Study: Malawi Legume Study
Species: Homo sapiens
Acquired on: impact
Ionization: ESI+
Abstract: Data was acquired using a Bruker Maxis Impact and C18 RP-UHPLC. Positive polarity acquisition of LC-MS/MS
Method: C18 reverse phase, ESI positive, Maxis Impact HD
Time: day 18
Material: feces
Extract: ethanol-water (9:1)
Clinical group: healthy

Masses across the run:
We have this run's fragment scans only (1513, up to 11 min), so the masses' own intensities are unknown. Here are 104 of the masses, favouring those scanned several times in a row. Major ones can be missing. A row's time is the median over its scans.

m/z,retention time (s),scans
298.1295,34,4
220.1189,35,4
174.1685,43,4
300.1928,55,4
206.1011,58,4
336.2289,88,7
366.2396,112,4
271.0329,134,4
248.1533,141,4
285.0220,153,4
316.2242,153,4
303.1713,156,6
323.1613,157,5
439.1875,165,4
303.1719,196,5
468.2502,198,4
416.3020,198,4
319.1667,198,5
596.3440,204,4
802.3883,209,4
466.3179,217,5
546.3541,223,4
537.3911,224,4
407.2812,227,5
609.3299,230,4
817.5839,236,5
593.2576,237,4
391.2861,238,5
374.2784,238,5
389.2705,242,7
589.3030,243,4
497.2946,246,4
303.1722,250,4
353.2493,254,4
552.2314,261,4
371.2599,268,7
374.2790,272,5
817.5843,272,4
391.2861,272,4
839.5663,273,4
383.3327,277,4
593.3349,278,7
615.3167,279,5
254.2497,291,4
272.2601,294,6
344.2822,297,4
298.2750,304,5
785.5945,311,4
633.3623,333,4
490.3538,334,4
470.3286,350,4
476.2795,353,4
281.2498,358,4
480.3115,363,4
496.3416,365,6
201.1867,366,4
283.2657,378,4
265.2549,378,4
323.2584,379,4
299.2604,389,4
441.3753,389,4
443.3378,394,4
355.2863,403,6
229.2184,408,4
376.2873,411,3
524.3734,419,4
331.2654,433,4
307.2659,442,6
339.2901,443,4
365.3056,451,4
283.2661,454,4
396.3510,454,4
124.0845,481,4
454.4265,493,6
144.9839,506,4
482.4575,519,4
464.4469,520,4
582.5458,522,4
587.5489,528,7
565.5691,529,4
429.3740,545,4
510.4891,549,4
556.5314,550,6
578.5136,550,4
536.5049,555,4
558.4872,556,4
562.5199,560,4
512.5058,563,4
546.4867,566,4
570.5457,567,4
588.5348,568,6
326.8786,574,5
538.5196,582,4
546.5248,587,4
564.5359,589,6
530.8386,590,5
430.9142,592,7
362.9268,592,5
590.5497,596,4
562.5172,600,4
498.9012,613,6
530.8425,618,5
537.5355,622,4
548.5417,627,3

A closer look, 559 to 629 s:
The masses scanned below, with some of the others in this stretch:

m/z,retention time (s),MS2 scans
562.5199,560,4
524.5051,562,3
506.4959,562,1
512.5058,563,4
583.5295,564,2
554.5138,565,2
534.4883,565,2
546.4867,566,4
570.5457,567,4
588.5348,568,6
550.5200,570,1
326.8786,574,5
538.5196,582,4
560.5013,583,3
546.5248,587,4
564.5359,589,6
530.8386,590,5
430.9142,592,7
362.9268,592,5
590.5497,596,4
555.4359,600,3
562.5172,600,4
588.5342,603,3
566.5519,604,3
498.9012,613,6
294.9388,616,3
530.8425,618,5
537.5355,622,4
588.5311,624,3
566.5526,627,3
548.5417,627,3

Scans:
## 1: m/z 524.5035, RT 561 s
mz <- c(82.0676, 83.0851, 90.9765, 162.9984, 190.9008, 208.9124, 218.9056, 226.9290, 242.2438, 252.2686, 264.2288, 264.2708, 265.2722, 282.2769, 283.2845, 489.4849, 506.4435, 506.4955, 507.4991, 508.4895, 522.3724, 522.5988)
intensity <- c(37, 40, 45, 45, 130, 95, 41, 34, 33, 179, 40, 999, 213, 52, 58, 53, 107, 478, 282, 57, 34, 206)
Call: Tentatively the lipid Cer 33:1;O2 (C33H65NO3, [M+H]+).
Peak formulas, by exact mass: 506.4955: C33H64NO2+ (loss of H2O); 264.2708: C18H34N+; 252.2686: C17H34N+

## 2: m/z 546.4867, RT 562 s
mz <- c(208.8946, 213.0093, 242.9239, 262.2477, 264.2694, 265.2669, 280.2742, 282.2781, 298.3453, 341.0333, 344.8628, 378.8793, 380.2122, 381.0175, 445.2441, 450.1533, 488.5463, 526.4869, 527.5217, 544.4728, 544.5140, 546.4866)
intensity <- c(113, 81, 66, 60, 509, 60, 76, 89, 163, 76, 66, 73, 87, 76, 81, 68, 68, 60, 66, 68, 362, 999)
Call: Comes out with scan 1, and together they fit one molecule, C33H65NO3, as [M+H]+ there and [M+Na]+ here. So this ion is probably C33H65NNaO3+.

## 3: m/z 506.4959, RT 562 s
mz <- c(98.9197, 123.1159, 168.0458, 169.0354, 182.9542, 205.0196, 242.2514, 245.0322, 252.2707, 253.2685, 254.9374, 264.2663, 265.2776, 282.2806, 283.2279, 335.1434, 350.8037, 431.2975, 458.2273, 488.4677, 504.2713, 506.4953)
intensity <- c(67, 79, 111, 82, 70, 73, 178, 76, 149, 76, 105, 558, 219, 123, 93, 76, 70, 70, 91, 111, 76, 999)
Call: Appears at about the same time as scan 1, and together they fit one molecule, C33H65NO3, as [M+H]+ there and [M+H-H2O]+ here. That would make the ion C33H64NO2+.

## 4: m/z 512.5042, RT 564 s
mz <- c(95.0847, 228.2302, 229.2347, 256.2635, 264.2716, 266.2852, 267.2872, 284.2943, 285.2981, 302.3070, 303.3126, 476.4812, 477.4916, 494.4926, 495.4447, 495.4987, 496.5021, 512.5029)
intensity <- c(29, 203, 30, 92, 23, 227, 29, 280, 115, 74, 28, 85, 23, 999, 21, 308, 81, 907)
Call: Tentative: Cer 32:0;O2 (C32H65NO3, [M+H]+).
Peak formulas, by exact mass: 512.5029: C32H66NO3+ precursor; 494.4926: C32H64NO2+ (loss of H2O); 476.4812: C32H62NO+ (loss of 2 H2O); 302.3070: C18H40NO2+; 284.2943: C18H38NO+; 266.2852: C18H36N+; 256.2635: C16H34NO+; 95.0847: C7H11+

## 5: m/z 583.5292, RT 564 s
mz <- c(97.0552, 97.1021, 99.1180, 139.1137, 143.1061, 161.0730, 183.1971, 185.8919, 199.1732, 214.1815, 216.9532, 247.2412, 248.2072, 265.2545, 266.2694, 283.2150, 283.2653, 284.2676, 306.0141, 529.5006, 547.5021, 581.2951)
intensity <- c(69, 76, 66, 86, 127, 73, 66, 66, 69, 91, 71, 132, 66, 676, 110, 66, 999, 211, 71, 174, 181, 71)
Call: Tentative composition C36H71O5+.
Candidates for C36H70O5 [M+H]+, with the chance of each: 12-(7-hydroxyoctadecanoyloxy)octadecanoic acid, CCCCCCCCCCCC(O)CCCCCC(=O)OC(CCCCCC)CCCCCCCCCCC(=O)O, p=0.06; 12-(12-hydroxyoctadecanoyloxy)octadecanoic acid, CCCCCCC(O)CCCCCCCCCCC(=O)OC(CCCCCC)CCCCCCCCCCC(=O)O, p=0.05; other, p=0.89
Peak formulas, by exact mass: 529.5006: C36H65O2+ (loss of 3 H2O); 283.2653: C18H35O2+; 265.2545: C18H33O+; 247.2412: C18H31+; 143.1061: C8H15O2+; 139.1137: C9H15O+; 99.1180: C7H15+; 97.1021: C7H13+

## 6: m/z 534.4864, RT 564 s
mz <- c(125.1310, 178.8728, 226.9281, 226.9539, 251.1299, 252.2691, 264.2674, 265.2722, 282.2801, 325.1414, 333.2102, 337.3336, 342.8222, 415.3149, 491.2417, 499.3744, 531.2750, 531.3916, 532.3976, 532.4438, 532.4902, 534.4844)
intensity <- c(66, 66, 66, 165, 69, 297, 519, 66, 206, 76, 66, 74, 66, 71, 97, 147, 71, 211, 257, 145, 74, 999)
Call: Elutes with scan 4, and the two masses fit one molecule, C32H65NO3, as [M+H]+ there and [M+Na]+ here. That would make the ion C32H65NNaO3+.

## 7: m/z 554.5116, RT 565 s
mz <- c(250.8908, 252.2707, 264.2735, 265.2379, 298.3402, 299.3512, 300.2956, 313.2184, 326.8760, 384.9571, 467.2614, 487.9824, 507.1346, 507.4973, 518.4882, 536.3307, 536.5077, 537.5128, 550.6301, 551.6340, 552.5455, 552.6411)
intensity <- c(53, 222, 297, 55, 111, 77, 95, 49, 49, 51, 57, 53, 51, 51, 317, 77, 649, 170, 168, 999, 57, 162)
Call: Composition C34H68NO4+; not identified further. This scan alone may not settle the call. Some main peaks are unassigned, so the spectrum may be mixed.

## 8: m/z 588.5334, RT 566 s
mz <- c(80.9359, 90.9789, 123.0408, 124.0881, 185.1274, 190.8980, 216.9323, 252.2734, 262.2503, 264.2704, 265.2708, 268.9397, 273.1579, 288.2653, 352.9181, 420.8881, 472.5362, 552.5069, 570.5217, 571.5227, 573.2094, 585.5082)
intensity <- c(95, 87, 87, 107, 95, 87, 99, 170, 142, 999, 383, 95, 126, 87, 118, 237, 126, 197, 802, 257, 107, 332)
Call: Tentatively the lipid Cer 38:4;O2 (C38H69NO3, [M+H]+).

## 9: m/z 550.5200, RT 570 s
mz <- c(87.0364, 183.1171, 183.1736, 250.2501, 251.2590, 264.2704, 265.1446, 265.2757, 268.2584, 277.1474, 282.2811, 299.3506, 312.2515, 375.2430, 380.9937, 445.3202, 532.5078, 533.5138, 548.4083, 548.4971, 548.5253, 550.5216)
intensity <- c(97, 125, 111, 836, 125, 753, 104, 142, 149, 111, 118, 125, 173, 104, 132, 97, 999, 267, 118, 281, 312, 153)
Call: [M+H]+ of Cer 18:1;O2/17:1, C35H67NO3 (rule-based lipid annotation).
Peak formulas, by exact mass: 550.5216: C35H68NO3+ precursor; 532.5078: C35H66NO2+ (loss of H2O); 282.2811: C18H36NO+; 264.2704: C18H34N+; 183.1736: C12H23O+; 183.1171: C14H15+

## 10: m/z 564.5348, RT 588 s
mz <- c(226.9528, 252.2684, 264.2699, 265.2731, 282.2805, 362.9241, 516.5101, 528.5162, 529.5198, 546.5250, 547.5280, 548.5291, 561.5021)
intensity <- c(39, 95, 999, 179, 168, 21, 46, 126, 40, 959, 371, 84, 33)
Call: The fragments point to ceramide: Cer 18:1;O2/18:1, C36H69NO3, [M+H]+.
Peak formulas, by exact mass: 546.5250: C36H68NO2+ (loss of H2O); 528.5162: C36H66NO+ (loss of 2 H2O); 282.2805: C18H36NO+; 264.2699: C18H34N+; 252.2684: C17H34N+

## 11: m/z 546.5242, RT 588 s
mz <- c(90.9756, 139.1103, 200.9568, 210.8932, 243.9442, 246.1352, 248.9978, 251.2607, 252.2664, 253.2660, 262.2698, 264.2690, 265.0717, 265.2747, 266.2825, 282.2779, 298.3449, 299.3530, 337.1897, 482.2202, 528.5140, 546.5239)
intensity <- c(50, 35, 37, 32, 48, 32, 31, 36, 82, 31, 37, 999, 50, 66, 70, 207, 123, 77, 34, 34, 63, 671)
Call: Appears at about the same time as scan 10, and together they fit one molecule, C36H69NO3, as [M+H]+ there and [M+H-H2O]+ here. That would make the ion C36H68NO2+.
Peak formulas, by exact mass: 546.5239: C36H68NO2+ precursor; 528.5140: C36H66NO+ (loss of H2O); 282.2779: C18H36NO+; 264.2690: C18H34N+

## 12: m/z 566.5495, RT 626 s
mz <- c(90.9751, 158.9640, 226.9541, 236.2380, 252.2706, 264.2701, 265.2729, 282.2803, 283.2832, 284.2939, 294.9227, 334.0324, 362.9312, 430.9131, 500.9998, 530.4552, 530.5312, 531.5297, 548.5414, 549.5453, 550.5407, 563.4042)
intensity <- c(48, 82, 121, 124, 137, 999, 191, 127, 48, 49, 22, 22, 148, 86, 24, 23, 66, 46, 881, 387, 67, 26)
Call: Cer 18:1;O2/18:0, C36H71NO3, [M+H]+; ceramide by its class-specific fragments.
Peak formulas, by exact mass: 548.5414: C36H70NO2+ (loss of H2O); 530.5312: C36H68NO+ (loss of 2 H2O); 284.2939: C18H38NO+; 282.2803: C18H36NO+; 264.2701: C18H34N+; 252.2706: C17H34N+; 236.2380: C16H30N+

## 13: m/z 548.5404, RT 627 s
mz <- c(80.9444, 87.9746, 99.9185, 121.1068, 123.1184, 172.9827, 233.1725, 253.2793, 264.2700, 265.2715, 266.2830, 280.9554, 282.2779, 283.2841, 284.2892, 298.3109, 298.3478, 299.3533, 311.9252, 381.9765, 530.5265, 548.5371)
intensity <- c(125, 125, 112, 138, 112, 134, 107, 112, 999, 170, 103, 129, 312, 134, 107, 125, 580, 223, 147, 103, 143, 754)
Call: Appears at about the same time as scan 12, and the two masses fit one molecule, C36H71NO3, as [M+H]+ there and [M+H-H2O]+ here. That would make the ion C36H70NO2+.
Peak formulas, by exact mass: 548.5371: C36H70NO2+ precursor; 298.3478: C20H44N+; 298.3109: C19H40NO+; 282.2779: C18H36NO+; 266.2830: C18H36N+; 264.2700: C18H34N+; 123.1184: C9H15+

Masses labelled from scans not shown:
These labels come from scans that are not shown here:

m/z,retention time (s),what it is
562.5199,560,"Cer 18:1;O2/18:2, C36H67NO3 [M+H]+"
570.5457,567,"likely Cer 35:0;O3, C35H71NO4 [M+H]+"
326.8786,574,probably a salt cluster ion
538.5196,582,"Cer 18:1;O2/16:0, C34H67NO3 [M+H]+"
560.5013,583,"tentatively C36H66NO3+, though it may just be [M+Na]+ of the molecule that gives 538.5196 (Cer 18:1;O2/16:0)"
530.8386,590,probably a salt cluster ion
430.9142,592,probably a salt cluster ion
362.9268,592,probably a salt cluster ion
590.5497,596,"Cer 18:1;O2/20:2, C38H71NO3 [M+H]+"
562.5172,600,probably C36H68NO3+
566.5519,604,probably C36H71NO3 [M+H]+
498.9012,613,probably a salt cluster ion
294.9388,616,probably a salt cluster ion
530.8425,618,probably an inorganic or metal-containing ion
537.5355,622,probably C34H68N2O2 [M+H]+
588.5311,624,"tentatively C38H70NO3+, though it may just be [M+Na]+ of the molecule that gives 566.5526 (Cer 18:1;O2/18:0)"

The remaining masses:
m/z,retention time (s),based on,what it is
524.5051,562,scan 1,"tentatively Cer 33:1;O2, C33H65NO3 [M+H]+"
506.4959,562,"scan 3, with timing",probably [M+H-H2O]+ of the molecule that gives 524.5051 (tentatively Cer 33:1;O2)
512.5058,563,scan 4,"tentatively Cer 32:0;O2 or an isomer, C32H65NO3 [M+H]+"
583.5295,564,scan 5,tentatively C36H71O5+
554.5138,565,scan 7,probably C34H68NO4+ (the spectrum may be mixed)
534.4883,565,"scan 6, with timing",probably [M+Na]+ of the molecule that gives 512.5058 (tentatively Cer 32:0;O2 or an isomer)
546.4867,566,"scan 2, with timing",probably [M+Na]+ of the molecule that gives 524.5051 (tentatively Cer 33:1;O2)
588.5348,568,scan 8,"tentatively Cer 38:4;O2, C38H69NO3 [M+H]+"
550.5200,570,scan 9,"Cer 18:1;O2/17:1, C35H67NO3 [M+H]+"
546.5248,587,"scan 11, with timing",probably [M+H-H2O]+ of the molecule that gives 564.5359 (Cer 18:1;O2/18:1)
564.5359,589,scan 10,"Cer 18:1;O2/18:1, C36H69NO3 [M+H]+"
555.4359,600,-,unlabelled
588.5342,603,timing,probably [M+Na]+ of the molecule that gives 566.5519 (C36H71NO3)
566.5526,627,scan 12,"Cer 18:1;O2/18:0, C36H71NO3 [M+H]+"
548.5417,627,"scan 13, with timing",probably [M+H-H2O]+ of the molecule that gives 566.5526 (Cer 18:1;O2/18:0)

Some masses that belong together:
- At 562 s, 3 masses probably come from one molecule, tentatively Cer 33:1;O2 (C33H65NO3): 524.5051 [M+H]+, 546.4867 [M+Na]+ and 506.4959 [M+H-H2O]+.
- At 563 s, 2 masses probably come from one molecule, tentatively Cer 32:0;O2 or an isomer (C32H65NO3): 512.5058 [M+H]+ and 534.4883 [M+Na]+.
- At 589 s, 2 masses probably come from one molecule, Cer 18:1;O2/18:1 (C36H69NO3): 564.5359 [M+H]+ and 546.5248 [M+H-H2O]+.
- At 604 s, 2 masses probably come from one molecule, C36H71NO3: 566.5519 [M+H]+ and 588.5342 [M+Na]+.
- At 627 s, 2 masses probably come from one molecule, Cer 18:1;O2/18:0 (C36H71NO3): 566.5526 [M+H]+ and 548.5417 [M+H-H2O]+.